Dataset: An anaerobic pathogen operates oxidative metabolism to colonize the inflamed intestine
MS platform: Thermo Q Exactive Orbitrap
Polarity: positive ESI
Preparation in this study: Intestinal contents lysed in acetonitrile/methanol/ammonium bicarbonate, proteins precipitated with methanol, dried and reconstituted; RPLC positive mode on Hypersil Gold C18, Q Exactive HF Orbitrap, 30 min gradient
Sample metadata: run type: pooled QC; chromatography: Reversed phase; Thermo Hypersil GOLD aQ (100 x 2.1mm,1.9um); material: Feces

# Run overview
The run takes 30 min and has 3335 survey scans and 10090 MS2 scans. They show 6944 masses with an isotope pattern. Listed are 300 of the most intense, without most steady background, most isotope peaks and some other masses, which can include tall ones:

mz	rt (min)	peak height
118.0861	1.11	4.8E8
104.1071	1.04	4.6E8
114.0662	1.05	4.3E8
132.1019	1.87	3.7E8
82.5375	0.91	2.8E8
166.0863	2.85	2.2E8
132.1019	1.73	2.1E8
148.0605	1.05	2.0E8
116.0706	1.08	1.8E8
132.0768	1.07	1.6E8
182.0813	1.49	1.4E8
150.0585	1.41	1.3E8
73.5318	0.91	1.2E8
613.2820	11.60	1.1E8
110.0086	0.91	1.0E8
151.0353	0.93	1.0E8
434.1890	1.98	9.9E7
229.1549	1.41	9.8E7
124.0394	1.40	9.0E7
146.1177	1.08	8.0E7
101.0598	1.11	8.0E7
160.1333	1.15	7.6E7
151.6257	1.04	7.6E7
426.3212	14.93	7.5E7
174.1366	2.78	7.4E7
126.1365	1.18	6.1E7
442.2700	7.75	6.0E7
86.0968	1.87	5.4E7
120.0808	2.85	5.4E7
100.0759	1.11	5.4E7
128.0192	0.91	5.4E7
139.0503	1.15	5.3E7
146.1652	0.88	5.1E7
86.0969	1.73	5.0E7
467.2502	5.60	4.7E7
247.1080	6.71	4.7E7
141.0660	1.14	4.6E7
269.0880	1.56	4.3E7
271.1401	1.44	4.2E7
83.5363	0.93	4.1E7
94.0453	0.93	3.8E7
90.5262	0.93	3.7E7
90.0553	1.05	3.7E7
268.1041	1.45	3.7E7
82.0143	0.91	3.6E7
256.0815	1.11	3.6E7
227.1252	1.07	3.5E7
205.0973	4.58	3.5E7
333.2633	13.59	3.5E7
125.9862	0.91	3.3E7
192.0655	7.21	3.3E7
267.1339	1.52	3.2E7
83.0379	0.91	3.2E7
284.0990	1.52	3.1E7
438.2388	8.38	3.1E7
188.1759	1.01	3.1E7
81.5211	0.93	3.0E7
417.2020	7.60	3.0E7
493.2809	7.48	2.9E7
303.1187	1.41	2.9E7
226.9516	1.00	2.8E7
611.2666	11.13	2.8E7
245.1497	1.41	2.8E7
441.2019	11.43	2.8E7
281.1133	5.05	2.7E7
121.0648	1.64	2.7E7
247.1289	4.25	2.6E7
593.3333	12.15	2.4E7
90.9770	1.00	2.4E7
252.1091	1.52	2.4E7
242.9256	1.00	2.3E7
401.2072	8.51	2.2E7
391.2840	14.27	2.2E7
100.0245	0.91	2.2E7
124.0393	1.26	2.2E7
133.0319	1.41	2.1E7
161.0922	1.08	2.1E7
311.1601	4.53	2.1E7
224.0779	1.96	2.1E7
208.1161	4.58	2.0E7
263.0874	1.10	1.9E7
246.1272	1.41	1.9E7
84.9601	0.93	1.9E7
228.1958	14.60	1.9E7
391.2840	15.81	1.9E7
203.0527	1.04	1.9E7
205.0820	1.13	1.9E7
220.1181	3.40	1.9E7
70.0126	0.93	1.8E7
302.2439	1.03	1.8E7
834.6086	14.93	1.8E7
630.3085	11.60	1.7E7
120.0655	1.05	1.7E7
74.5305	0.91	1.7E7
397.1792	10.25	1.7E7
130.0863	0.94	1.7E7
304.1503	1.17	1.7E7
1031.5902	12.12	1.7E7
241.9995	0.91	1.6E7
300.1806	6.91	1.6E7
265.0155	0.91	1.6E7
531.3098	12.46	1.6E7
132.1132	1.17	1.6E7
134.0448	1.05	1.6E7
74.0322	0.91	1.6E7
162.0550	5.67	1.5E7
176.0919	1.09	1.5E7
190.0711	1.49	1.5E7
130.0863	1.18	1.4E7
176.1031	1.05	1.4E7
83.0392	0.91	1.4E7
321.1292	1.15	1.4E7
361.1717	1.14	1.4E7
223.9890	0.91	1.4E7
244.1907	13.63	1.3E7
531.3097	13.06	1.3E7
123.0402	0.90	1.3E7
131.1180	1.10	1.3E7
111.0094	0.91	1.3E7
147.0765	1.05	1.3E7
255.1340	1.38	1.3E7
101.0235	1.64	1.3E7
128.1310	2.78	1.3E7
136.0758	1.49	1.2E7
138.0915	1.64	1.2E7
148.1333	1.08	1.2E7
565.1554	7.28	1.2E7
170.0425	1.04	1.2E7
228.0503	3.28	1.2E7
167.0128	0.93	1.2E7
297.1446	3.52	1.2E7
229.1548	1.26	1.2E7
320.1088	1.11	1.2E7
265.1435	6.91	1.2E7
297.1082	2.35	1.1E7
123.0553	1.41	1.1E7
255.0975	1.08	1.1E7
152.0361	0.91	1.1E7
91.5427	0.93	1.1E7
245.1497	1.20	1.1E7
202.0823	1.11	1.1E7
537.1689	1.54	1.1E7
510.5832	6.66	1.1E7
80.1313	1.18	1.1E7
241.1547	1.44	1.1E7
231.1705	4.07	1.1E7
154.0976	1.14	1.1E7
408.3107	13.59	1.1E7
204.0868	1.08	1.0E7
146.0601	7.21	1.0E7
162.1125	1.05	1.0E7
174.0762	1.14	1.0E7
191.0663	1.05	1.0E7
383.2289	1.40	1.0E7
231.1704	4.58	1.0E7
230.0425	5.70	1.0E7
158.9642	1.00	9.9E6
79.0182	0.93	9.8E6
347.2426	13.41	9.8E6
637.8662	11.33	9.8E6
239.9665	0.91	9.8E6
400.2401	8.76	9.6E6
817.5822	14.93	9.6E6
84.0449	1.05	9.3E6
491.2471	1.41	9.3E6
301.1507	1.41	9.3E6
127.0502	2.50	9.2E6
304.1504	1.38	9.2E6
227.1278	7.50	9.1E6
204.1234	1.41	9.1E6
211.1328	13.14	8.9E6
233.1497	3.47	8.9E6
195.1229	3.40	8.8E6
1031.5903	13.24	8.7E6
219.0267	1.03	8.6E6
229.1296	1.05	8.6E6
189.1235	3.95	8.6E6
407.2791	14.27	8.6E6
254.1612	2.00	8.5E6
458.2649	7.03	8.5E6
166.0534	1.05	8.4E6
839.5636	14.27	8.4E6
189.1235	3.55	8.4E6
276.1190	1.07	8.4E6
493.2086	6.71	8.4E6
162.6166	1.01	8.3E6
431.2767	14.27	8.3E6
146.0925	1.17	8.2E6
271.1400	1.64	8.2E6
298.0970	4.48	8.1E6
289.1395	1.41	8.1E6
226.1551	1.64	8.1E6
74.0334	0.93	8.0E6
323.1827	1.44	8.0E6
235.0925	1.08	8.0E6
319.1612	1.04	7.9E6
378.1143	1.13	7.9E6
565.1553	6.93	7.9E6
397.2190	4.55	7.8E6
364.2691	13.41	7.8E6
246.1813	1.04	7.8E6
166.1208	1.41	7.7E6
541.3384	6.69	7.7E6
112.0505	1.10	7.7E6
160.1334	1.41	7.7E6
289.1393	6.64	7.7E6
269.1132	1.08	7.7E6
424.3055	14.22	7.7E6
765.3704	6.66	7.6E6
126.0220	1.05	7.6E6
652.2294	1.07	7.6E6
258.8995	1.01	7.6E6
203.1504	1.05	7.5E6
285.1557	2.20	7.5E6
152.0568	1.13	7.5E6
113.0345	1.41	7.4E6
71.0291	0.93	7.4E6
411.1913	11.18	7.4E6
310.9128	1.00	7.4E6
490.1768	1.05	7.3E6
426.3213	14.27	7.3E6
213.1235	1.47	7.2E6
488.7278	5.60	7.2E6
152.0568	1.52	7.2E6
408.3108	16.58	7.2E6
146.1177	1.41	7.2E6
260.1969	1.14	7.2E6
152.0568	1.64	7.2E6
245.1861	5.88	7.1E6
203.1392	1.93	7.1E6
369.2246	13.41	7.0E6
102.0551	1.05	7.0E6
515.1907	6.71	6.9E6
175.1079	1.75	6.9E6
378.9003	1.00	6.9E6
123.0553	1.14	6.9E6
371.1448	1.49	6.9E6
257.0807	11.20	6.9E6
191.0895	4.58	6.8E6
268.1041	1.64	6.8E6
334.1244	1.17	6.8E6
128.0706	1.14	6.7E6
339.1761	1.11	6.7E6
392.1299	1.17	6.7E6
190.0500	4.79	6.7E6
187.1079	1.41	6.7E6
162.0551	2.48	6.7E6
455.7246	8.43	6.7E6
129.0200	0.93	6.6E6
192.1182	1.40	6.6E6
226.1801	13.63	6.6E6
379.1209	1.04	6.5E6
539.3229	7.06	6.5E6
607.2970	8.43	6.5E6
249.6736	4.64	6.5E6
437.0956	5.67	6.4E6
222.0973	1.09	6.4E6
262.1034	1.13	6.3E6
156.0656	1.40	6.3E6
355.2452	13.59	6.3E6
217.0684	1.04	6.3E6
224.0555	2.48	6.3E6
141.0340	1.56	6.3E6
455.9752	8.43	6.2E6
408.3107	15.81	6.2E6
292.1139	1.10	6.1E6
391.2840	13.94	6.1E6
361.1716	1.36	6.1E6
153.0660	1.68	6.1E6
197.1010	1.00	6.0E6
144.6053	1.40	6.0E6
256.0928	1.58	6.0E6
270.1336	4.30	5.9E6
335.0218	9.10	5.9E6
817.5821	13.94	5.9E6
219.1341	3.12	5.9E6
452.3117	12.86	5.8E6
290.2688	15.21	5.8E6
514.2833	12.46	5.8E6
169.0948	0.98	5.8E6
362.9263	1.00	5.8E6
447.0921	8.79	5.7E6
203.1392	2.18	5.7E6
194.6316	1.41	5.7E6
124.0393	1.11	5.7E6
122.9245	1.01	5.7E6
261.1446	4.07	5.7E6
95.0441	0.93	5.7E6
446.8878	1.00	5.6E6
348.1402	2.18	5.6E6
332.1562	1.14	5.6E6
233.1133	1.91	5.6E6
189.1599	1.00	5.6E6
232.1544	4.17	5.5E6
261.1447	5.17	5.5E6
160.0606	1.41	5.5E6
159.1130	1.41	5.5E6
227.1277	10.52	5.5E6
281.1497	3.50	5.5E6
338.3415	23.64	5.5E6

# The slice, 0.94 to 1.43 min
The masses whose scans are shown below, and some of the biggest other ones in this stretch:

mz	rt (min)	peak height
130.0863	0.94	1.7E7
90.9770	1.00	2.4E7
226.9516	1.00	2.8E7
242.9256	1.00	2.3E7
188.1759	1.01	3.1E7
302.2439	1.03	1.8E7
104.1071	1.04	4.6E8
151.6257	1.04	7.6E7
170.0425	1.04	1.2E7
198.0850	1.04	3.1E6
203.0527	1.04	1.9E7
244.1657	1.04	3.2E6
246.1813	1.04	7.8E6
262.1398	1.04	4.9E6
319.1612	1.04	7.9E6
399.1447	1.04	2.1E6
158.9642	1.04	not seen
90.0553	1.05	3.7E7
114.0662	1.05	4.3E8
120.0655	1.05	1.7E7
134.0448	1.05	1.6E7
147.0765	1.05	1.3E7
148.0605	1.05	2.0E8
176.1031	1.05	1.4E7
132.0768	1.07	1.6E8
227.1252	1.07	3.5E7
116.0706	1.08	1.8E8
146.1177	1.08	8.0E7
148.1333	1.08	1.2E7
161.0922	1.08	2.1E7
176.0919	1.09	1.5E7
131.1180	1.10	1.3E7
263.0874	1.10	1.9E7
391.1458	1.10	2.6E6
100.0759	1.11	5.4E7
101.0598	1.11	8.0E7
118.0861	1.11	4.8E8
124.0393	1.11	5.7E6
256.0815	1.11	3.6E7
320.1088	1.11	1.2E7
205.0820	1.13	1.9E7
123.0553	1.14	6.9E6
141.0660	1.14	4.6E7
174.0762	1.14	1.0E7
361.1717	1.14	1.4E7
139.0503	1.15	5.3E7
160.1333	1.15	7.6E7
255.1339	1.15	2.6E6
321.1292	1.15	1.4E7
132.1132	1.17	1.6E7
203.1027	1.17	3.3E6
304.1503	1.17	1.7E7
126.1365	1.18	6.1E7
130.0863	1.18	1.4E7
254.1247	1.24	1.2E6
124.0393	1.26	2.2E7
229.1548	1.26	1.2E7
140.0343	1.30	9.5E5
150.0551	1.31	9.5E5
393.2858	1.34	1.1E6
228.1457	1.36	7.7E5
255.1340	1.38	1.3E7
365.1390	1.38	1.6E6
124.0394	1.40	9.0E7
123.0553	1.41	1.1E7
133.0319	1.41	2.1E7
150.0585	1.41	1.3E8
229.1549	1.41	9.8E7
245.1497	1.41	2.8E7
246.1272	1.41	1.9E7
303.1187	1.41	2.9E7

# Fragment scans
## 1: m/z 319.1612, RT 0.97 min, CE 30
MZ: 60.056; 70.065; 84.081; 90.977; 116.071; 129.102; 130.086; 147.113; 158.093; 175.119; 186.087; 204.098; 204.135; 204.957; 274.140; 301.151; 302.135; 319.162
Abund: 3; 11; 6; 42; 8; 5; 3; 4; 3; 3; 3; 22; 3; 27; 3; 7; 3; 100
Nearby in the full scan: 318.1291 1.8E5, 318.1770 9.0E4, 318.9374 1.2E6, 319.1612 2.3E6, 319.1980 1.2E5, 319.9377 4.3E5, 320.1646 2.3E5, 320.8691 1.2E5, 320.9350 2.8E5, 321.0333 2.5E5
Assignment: C12H23N4O6+; most likely C12H22N4O6 as [M+H]+. No structure assigned.

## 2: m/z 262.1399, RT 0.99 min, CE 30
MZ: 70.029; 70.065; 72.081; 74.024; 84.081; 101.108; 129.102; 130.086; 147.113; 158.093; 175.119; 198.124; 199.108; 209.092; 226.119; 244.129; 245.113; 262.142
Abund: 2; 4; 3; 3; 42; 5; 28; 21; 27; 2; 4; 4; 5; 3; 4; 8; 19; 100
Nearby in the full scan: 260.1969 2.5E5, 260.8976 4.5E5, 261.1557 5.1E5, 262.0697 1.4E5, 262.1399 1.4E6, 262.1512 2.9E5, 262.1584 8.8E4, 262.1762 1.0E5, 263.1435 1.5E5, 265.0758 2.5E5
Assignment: C10H19N3O5, [M+H]+: Alpha-Aspartyl-lysine or an isomer (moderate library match). NCCCCC(NC(=O)C(N)CC(=O)O)C(=O)O.
Peak formulas, by exact mass: m/z 84.081 C5H10N+; m/z 101.108 C5H13N2+; m/z 129.102 C6H13N2O+; m/z 130.086 C6H12NO2+; m/z 147.113 C6H15N2O2+; m/z 209.092 C10H13N2O3+; m/z 226.119 C10H16N3O3+; m/z 244.129 C10H18N3O4+; m/z 262.142 C10H20N3O5+ precursor

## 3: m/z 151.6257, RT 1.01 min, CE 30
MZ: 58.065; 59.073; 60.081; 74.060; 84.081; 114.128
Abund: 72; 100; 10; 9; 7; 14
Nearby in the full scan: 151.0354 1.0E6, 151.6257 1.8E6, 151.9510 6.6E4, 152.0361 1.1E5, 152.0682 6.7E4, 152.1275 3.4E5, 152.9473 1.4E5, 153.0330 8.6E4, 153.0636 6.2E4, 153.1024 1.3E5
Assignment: Likely multiply charged ion. This ion alone may not settle the call. Estimated probability 0.90.

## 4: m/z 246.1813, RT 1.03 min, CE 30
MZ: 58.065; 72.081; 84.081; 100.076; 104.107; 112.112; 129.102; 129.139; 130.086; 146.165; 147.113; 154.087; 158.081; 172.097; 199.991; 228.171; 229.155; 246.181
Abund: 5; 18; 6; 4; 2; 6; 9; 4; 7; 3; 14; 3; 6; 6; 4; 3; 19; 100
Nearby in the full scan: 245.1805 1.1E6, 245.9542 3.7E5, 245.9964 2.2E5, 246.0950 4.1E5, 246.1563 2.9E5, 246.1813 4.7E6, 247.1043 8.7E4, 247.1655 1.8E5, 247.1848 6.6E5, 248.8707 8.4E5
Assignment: C11H24N3O3+; most likely C11H23N3O3 as [M+H]+. No structure assigned. Estimated probability 0.93.
Candidates for C11H23N3O3 [M+H]+, with the chance of each: N8-succinylspermidine, NCCCNCCCCNC(=O)CCC(=O)O 45%; something else 55%
Peak formulas, by exact mass: m/z 58.065 C3H8N+; m/z 72.081 C4H10N+; m/z 84.081 C5H10N+; m/z 100.076 C5H10NO+; m/z 104.107 C5H14NO+; m/z 112.112 C7H14N+; m/z 129.102 C6H13N2O+; m/z 129.139 C7H17N2+; m/z 130.086 C6H12NO2+; m/z 146.165 C7H20N3+; m/z 147.113 C6H15N2O2+; m/z 154.087 C8H12NO2+; m/z 158.081 C7H12NO3+; m/z 172.097 C8H14NO3+; m/z 228.171 C11H22N3O2+; m/z 229.155 C11H21N2O3+; m/z 246.181 C11H24N3O3+ precursor

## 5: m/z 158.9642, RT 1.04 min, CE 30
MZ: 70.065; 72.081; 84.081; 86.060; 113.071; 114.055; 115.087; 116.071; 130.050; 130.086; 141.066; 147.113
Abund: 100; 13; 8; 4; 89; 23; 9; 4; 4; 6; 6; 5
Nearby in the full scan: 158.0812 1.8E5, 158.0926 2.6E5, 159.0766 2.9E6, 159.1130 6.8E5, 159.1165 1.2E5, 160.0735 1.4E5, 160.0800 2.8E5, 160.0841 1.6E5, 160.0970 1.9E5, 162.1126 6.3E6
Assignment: Unassigned.

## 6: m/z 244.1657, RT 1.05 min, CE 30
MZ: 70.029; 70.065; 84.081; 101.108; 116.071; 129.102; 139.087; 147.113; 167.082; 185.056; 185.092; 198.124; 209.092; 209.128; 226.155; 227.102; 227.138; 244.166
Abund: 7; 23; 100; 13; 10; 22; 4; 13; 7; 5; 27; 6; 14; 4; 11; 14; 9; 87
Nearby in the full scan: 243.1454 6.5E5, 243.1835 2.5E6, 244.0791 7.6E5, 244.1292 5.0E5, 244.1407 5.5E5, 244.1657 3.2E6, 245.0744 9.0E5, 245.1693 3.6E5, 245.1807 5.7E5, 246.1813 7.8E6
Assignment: Tentatively Lysylproline, NCCCCC(N)C(=O)N1CCCC1C(=O)O or a related isomer (C11H21N3O3, [M+H]+). Estimated probability 0.54. Likely class: Carboxylic acids and derivatives.
Candidates for C11H21N3O3 [M+H]+, with the chance of each: Lysylproline, NCCCCC(N)C(=O)N1CCCC1C(=O)O 24%; something else 76%
Peak formulas, by exact mass: m/z 70.029 C3H4NO+; m/z 70.065 C4H8N+; m/z 84.081 C5H10N+; m/z 101.108 C5H13N2+; m/z 116.071 C5H10NO2+; m/z 129.102 C6H13N2O+; m/z 139.087 C7H11N2O+; m/z 147.113 C6H15N2O2+; m/z 167.082 C8H11N2O2+; m/z 185.092 C8H13N2O3+; m/z 198.124 C9H16N3O2+; m/z 209.128 C11H17N2O2+; m/z 226.155 C11H20N3O2+; m/z 227.138 C11H19N2O3+; m/z 244.166 C11H22N3O3+ precursor

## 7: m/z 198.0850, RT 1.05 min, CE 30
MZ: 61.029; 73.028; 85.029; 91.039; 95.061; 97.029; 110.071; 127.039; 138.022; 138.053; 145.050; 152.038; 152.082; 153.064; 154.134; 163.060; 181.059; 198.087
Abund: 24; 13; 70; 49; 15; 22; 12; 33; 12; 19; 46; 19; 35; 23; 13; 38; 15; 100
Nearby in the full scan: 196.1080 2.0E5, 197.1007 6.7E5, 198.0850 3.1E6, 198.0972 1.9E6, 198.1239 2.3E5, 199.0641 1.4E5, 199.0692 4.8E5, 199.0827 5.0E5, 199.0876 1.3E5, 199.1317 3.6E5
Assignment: Neutral losses: NH3 to 181.059, CH3NO to 153.064. Low-mass fragments fit 91.039 C3H7O3+, 85.029 C4H5O2+, 73.028 C3H5O2+, 61.029 C2H5O2+.

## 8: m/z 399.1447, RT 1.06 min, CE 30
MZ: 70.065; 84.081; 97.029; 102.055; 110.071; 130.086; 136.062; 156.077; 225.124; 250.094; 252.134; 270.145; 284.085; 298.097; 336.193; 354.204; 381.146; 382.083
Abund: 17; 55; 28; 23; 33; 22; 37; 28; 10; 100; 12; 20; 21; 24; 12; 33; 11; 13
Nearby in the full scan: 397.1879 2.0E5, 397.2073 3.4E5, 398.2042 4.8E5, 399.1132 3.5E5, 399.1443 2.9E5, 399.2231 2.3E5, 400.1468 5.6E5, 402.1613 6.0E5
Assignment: Low-mass fragments fit 156.077 C6H10N3O2+, 136.062 C5H6N5+, 130.086 C6H12NO2+, 110.071 C5H8N3+, 102.055 C4H8NO2+, 97.029 C5H5O2+, 84.081 C5H10N+, 70.065 C4H8N+. Commonly read as 136.062 (protonated adenine), 110.071 (histidine immonium), 84.081 (lysine or pipecolate immonium), though other structures fit. The spectrum may be mixed.

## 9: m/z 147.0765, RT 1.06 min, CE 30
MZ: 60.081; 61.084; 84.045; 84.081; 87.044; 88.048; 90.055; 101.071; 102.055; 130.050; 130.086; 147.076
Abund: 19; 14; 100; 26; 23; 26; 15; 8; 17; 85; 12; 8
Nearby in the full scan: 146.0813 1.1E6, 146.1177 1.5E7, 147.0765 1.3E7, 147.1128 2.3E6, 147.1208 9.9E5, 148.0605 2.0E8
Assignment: [M+H]+ of C5H10N2O3, probably Glutamine, NC(=O)CCC(N)C(=O)O. Estimated probability 0.86.
Candidates for C5H10N2O3 [M+H]+, with the chance of each: Glutamine, NC(=O)CCC(N)C(=O)O 86%; something else 14%
Peak formulas, by exact mass: m/z 60.081 C3H10N+; m/z 84.045 C4H6NO+; m/z 87.044 C4H7O2+; m/z 90.055 C3H8NO2+; m/z 101.071 C4H9N2O+; m/z 102.055 C4H8NO2+; m/z 130.050 C5H8NO3+; m/z 147.076 C5H11N2O3+ precursor

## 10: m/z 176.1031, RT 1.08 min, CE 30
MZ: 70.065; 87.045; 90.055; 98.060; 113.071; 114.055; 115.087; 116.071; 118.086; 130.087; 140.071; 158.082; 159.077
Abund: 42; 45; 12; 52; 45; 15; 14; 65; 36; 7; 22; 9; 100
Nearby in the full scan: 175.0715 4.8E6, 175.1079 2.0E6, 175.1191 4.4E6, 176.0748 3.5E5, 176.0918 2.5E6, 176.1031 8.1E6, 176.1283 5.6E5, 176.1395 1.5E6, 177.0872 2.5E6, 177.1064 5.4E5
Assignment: [M+H]+ of C6H13N3O3. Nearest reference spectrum Citrulline, NC(=O)NCCCC(N)C(=O)O; the fit is partial, so an isomer is as likely.
Peak formulas, by exact mass: m/z 70.065 C4H8N+; m/z 113.071 C5H9N2O+; m/z 114.055 C5H8NO2+; m/z 115.087 C5H11N2O+; m/z 116.071 C5H10NO2+; m/z 118.086 C5H12NO2+; m/z 159.077 C6H11N2O3+

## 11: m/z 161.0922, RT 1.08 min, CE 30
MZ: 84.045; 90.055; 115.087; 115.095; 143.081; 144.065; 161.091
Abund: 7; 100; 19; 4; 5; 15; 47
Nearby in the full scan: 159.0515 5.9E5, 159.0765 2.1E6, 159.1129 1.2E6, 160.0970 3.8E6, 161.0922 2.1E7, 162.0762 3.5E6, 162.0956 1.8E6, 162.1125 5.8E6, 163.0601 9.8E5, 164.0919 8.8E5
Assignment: C6H13N2O3+; most likely C6H12N2O3 as [M+H]+. No structure assigned. A better scan would help confirm this. Estimated probability 0.92.
Candidates for C6H12N2O3 [M+H]+, with the chance of each: alanyl-L-alanine, CC(N)C(=O)NC(C)C(=O)O 19%; beta-Ala-Ala, CC(NC(=O)CCN)C(=O)O 13%; something else 68%
Peak formulas, by exact mass: m/z 84.045 C4H6NO+; m/z 90.055 C3H8NO2+; m/z 115.087 C5H11N2O+; m/z 143.081 C6H11N2O2+; m/z 144.065 C6H10NO3+; m/z 161.091 C6H13N2O3+ precursor

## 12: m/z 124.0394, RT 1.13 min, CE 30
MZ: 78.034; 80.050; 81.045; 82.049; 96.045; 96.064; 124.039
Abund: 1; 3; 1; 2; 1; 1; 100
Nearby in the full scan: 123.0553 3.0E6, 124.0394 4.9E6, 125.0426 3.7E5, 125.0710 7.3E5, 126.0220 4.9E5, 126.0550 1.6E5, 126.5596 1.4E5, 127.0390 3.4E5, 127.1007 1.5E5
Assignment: [M+H]+ of C6H5NO2; best candidate, uncertain: nicotinic acid, O=C(O)c1cccnc1. Estimated probability 0.61.
Candidates for C6H5NO2 [M+H]+, with the chance of each: nicotinic acid, O=C(O)c1cccnc1 61%; Isonicotinic acid, O=C(O)c1ccncc1 21%; something else 18%
Peak formulas, by exact mass: m/z 78.034 C5H4N+; m/z 80.050 C5H6N+; m/z 96.045 C5H6NO+; m/z 124.039 C6H6NO2+ precursor

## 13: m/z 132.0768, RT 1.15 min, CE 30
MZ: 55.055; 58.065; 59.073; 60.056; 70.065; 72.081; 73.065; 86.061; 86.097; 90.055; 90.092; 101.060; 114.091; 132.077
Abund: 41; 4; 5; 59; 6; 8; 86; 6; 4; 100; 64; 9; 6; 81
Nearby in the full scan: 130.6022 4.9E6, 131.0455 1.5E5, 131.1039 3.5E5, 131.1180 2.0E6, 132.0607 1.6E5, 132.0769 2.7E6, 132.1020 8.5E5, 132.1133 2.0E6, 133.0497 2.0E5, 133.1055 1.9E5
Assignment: C4H10N3O2+; most likely C4H9N3O2 as [M+H]+. No structure assigned. The spectrum may be mixed.

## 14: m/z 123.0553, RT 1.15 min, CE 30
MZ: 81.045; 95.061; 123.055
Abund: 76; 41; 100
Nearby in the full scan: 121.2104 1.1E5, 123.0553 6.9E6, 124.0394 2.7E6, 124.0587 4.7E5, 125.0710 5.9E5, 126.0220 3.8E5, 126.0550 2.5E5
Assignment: [M+H-H2O]+ of C6H8N2O2, probably imidazole propionate, O=C(O)CCc1c[nH]cn1. Estimated probability 0.81.
Candidates for C6H8N2O2 [M+H-H2O]+, with the chance of each: imidazole propionate, O=C(O)CCc1c[nH]cn1 81%; something else 19%
Peak formulas, by exact mass: m/z 81.045 C4H5N2+; m/z 95.061 C5H7N2+; m/z 123.055 C6H7N2O+ precursor

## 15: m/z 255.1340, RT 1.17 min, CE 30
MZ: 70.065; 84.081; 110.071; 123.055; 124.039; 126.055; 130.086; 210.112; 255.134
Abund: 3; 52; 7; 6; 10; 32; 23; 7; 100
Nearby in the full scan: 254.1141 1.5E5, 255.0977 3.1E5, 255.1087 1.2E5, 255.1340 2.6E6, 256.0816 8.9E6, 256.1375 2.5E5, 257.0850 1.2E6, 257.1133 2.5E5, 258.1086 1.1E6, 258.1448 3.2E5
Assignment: C12H19N2O4+; most likely C12H18N2O4 as [M+H]+. No structure assigned. Estimated probability 0.85.
Candidates, with the chance of each: Pyridosine, Cc1cc(=O)c(O)cn1CCCCC(N)C(=O)O as [M+H]+ 24%; NC(CCCC[n+]1cc(O)cc(CO)c1)C(=O)O as [M]+ 6%; Cc1c(O)c(=O)ccn1CCCCC(N)C(=O)O as [M+H]+ 5%; something else 65%
Peak formulas, by exact mass: m/z 70.065 C4H8N+; m/z 84.081 C5H10N+; m/z 123.055 C6H7N2O+; m/z 124.039 C6H6NO2+; m/z 126.055 C6H8NO2+; m/z 130.086 C6H12NO2+; m/z 210.112 C11H16NO3+; m/z 255.134 C12H19N2O4+ precursor

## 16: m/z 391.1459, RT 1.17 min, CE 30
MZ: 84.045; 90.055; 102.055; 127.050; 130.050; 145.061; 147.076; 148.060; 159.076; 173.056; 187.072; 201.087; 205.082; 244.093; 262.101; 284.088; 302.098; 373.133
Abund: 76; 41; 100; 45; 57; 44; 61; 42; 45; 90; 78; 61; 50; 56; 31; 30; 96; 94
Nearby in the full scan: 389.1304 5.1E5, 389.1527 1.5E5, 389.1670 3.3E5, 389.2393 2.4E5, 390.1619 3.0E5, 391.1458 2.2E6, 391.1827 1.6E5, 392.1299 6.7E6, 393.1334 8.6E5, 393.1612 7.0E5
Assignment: Low-mass fragments fit 173.056 C6H9N2O4+, 159.076 C6H11N2O3+, 148.060 C5H10NO4+, 147.076 C5H11N2O3+, 145.061 C5H9N2O3+, 130.050 C5H8NO3+, 127.050 C5H7N2O2+, 102.055 C4H8NO2+, 90.055 C3H8NO2+, 84.045 C4H6NO+. Commonly read as 84.045 (glutamate or glutamine fragment), though other structures fit.

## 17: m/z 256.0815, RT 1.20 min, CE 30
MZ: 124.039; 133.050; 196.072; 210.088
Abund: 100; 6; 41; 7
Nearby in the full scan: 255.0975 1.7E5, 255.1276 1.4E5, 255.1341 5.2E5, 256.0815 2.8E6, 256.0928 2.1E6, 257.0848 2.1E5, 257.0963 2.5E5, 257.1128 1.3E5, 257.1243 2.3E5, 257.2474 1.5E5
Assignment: [M]+ of C11H14NO6, probably ribosylnicotinic acid, O=C([O-])c1ccc[n+](C2OC(CO)C(O)C2O)c1. Estimated probability 0.81.
Candidates for C11H13NO6 [M]+, with the chance of each: ribosylnicotinic acid, O=C([O-])c1ccc[n+](C2OC(CO)C(O)C2O)c1 81%; something else 19%
Peak formulas, by exact mass: m/z 124.039 C6H6NO2+ from *[n+]1cccc(C(=O)[O-])c1; m/z 133.050 C5H9O4+ from *C1OC(CO)C(O)C1O

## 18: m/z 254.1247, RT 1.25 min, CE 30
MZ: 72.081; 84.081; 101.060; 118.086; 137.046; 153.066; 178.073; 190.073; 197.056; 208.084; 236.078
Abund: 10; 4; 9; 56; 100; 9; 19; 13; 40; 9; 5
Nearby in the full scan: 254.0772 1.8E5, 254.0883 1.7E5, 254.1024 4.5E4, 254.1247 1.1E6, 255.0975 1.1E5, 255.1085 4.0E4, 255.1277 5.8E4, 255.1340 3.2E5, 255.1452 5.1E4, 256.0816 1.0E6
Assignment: Low-mass fragments fit 153.066 C7H9N2O2+, 137.046 C5H5N4O+, 118.086 C5H12NO2+, 101.060 C5H9O2+, 72.081 C4H10N+.

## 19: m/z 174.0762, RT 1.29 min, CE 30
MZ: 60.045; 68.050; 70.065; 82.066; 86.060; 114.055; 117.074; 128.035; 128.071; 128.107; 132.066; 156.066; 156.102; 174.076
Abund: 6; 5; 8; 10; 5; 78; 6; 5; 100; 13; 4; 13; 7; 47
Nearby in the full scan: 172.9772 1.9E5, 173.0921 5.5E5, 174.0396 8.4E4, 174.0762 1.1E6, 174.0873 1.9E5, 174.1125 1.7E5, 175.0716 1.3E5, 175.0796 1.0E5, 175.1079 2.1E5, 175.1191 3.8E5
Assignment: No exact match. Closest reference: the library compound, CCNC(CC(=O)O)C(=O)O ([M+H]+ 162.0761), shifted by +12.0000 (+C). Likely C7H11NO4, observed as [M+H]+. The formula is firmer than the structure.
Peak formulas, by exact mass: m/z 68.050 C4H6N+; m/z 70.065 C4H8N+; m/z 82.066 C5H8N+; m/z 114.055 C5H8NO2+; m/z 128.071 C6H10NO2+; m/z 156.066 C7H10NO3+; m/z 174.076 C7H12NO4+ precursor

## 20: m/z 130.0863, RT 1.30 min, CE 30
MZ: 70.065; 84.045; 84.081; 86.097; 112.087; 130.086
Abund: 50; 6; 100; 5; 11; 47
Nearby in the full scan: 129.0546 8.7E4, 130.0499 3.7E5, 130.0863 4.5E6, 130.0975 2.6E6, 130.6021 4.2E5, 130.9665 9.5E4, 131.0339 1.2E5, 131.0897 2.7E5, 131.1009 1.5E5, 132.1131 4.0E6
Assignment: [M+H]+ of C6H11NO2; best candidate, uncertain: Pipecolic acid, O=C(O)C1CCCCN1. Estimated probability 0.60. Likely class: Carboxylic acids and derivatives.
Candidates for C6H11NO2 [M+H]+, with the chance of each: Pipecolic acid, O=C(O)C1CCCCN1 60%; something else 40%
Peak formulas, by exact mass: m/z 70.065 C4H8N+; m/z 84.045 C4H6NO+; m/z 84.081 C5H10N+; m/z 86.097 C5H12N+; m/z 130.086 C6H12NO2+ precursor

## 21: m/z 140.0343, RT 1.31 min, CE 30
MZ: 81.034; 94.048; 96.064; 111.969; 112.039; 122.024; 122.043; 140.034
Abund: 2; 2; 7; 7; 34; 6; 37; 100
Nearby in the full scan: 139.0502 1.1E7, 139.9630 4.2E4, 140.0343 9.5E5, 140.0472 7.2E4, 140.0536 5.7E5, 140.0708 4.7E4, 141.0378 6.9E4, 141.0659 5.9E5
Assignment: C6H6NO3+; most likely C6H5NO3 as [M+H]+. No structure assigned.

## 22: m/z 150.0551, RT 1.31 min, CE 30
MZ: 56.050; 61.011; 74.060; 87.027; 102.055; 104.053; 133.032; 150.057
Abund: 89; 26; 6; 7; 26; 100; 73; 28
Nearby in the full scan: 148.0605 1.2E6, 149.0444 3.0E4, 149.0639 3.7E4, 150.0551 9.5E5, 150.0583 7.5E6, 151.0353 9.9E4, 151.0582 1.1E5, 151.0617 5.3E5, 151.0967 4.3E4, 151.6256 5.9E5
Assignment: Ion formula C8H8NO2+; adduct and structure open. This ion alone may not settle the call. The spectrum may be mixed.

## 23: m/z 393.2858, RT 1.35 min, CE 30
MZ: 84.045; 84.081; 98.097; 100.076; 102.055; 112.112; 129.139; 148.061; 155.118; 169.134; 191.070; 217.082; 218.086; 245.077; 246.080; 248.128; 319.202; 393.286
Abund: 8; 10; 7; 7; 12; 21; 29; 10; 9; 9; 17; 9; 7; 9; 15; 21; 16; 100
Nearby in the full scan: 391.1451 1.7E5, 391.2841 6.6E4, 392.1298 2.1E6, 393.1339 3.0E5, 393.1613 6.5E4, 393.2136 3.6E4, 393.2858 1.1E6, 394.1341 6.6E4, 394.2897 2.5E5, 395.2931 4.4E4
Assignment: Candidate ion formulas, none certain: C21H37N4O3+ 0.85. If right, neutral C21H36N4O3, [M+H]+. Under C21H37N4O3+: fragment formulas: 319.202 C18H27N2O3+, 248.128 C14H18NO3+, 191.070 C11H11O3+, 169.134 C9H17N2O+, 155.118 C8H15N2O+, 129.139 C7H17N2+, 112.112 C7H14N+, 102.055 C4H8NO2+, 100.076 C5H10NO+, 98.097 C6H12N+, 84.081 C5H10N+, 84.045 C4H6NO+. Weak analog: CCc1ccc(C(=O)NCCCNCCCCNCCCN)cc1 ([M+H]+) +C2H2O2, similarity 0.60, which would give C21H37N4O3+.

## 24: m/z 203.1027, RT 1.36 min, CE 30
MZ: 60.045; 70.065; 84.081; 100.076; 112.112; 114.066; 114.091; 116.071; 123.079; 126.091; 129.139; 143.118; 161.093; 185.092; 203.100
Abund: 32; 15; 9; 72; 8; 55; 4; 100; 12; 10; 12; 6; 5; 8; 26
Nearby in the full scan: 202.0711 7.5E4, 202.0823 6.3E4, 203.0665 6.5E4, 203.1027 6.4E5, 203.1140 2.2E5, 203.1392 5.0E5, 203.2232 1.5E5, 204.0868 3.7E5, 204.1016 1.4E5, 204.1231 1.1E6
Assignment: [M+H]+ of C8H14N2O4; probably Ser-Pro, NC(CO)C(=O)N1CCCC1C(=O)O or a near isomer. Estimated probability 0.72. The spectrum may be mixed.
Peak formulas, by exact mass: m/z 60.045 C2H6NO+; m/z 70.065 C4H8N+; m/z 84.081 C5H10N+; m/z 100.076 C5H10NO+; m/z 112.112 C7H14N+; m/z 114.091 C6H12NO+; m/z 116.071 C5H10NO2+; m/z 126.091 C7H12NO+; m/z 161.093 C6H13N2O3+; m/z 185.092 C8H13N2O3+

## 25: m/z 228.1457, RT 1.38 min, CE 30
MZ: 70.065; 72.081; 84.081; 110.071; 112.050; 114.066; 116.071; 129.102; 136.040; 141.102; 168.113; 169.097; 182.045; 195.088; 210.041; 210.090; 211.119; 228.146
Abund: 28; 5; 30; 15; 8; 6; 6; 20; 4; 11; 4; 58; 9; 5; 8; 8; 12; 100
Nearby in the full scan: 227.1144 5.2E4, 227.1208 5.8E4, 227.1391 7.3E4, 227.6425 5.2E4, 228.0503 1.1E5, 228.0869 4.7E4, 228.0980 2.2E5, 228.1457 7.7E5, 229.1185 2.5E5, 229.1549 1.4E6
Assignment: Tentative composition C9H18N5O2+. This spectrum alone may not be enough to confirm it. Estimated probability 0.83.
Peak formulas, by exact mass: m/z 70.065 C4H8N+; m/z 72.081 C4H10N+; m/z 84.081 C5H10N+; m/z 110.071 C5H8N3+; m/z 112.050 C4H6N3O+; m/z 114.066 C4H8N3O+; m/z 116.071 C5H10NO2+; m/z 129.102 C6H13N2O+; m/z 141.102 C7H13N2O+; m/z 168.113 C8H14N3O+; m/z 169.097 C8H13N2O2+; m/z 211.119 C9H15N4O2+; m/z 228.146 C9H18N5O2+ precursor

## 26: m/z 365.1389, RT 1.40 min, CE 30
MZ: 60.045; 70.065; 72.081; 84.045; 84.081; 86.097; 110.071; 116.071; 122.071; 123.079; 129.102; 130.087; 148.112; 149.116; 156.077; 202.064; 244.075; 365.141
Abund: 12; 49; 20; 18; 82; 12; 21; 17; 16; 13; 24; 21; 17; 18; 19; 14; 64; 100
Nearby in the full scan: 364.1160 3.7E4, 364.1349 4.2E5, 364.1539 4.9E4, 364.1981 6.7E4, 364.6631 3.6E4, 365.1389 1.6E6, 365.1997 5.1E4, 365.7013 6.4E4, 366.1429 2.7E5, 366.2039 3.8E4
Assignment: Low-mass fragments fit 156.077 C6H10N3O2+, 148.112 C10H14N+, 130.087 C6H12NO2+, 129.102 C6H13N2O+, 122.071 C6H8N3+, 116.071 C5H10NO2+, 110.071 C5H8N3+, 86.097 C5H12N+, 84.081 C5H10N+, 84.045 C4H6NO+, 72.081 C4H10N+, 70.065 C4H8N+, 60.045 C2H6NO+. Commonly read as 110.071 (histidine immonium), 84.081 (lysine or pipecolate immonium), 84.045 (glutamate or glutamine fragment), though other structures fit. Candidate ion formulas, none certain: C15H21N6O3S+ 0.49.

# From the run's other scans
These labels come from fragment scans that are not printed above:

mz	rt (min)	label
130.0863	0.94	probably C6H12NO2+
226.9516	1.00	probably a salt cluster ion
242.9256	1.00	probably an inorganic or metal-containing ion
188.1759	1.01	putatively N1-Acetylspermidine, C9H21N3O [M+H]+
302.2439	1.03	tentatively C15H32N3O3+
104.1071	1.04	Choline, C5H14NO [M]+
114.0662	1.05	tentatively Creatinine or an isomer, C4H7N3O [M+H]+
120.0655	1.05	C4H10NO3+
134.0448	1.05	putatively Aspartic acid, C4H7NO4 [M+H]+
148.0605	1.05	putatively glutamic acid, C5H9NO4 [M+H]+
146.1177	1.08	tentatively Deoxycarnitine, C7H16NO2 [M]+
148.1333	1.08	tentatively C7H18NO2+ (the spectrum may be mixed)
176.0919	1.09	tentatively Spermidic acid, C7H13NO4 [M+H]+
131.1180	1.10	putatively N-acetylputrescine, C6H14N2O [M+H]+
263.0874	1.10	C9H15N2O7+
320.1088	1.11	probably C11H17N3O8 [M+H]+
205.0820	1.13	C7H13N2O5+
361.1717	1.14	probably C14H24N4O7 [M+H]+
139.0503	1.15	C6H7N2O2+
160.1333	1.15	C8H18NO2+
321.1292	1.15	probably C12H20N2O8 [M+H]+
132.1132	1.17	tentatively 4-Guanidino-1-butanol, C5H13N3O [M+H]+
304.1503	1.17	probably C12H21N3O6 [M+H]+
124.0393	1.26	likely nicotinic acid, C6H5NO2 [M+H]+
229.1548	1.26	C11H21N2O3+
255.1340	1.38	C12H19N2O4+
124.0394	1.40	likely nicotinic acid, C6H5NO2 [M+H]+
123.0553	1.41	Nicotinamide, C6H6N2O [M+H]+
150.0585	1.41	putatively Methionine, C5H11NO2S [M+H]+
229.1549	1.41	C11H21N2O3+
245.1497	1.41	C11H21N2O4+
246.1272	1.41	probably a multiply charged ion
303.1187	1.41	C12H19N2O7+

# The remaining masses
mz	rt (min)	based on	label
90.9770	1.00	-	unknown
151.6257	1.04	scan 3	probably a multiply charged ion
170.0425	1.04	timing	probably [M+Na]+ of the molecule that gives 148.0605 (putatively glutamic acid)
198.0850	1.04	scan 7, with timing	probably [M+Na]+ of the molecule that gives 176.1031 (tentatively Citrulline or an isomer)
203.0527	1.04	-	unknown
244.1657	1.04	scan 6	tentatively Lysylproline or an isomer, C11H21N3O3 [M+H]+
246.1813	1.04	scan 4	probably C11H23N3O3 [M+H]+
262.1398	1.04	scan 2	tentatively Alpha-Aspartyl-lysine or an isomer, C10H19N3O5 [M+H]+
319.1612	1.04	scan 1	probably C12H22N4O6 [M+H]+
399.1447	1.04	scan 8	unknown
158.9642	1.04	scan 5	unknown
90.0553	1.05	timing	probably an in-source fragment of the molecule that gives 161.0922 (C6H12N2O3)
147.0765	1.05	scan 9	likely Glutamine, C5H10N2O3 [M+H]+
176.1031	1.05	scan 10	tentatively Citrulline or an isomer, C6H13N3O3 [M+H]+
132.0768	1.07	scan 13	probably C4H9N3O2 [M+H]+ (the spectrum may be mixed)
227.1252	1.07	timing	probably [2M+H]+ of the molecule that gives 114.0662 (tentatively Creatinine or an isomer)
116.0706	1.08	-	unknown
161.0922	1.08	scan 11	probably C6H12N2O3 [M+H]+
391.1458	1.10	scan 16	unknown
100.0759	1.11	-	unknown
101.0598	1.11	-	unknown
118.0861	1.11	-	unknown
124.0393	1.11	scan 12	tentatively nicotinic acid, C6H5NO2 [M+H]+
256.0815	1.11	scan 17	likely ribosylnicotinic acid, C11H14NO6 [M]+
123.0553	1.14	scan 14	likely imidazole propionate, C6H8N2O2 [M+H-H2O]+
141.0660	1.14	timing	probably [M+H]+ of the molecule that gives 123.0553 (likely imidazole propionate)
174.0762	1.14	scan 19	probably C7H11NO4 [M+H]+
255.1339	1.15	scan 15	probably C12H18N2O4 [M+H]+
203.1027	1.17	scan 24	likely Ser-Pro or an isomer, C8H14N2O4 [M+H]+ (the spectrum may be mixed)
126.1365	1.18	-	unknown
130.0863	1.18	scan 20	tentatively Pipecolic acid, C6H11NO2 [M+H]+
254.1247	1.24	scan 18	unknown
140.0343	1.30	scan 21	probably C6H5NO3 [M+H]+
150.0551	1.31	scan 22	probably C8H8NO2+ (the spectrum may be mixed)
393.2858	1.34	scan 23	unknown
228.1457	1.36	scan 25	tentatively C9H18N5O2+
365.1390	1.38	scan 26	unknown
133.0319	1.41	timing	probably [M+H-NH3]+ of the molecule that gives 150.0585 (putatively Methionine)

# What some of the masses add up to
- At 1.05 min, 2 masses probably come from one molecule, putatively glutamic acid (C5H9NO4): 148.0605 [M+H]+ and 170.0425 [M+Na]+.
- At 1.05 min, 2 masses probably come from one molecule, tentatively Citrulline or an isomer (C6H13N3O3): 176.1031 [M+H]+ and 198.0850 [M+Na]+.
- At 1.05 min, 2 masses probably come from one molecule, tentatively Creatinine or an isomer (C4H7N3O): 114.0662 [M+H]+ and 227.1252 [2M+H]+.
- At 1.08 min, 2 masses probably come from one molecule, C6H12N2O3: 161.0922 [M+H]+ and 90.0553 fragment.
- At 1.14 min, 2 masses probably come from one molecule, likely imidazole propionate (C6H8N2O2): 123.0553 [M+H-H2O]+ and 141.0660 [M+H]+.
- At 1.41 min, 2 masses probably come from one molecule, putatively Methionine (C5H11NO2S): 150.0585 [M+H]+ and 133.0319 [M+H-NH3]+.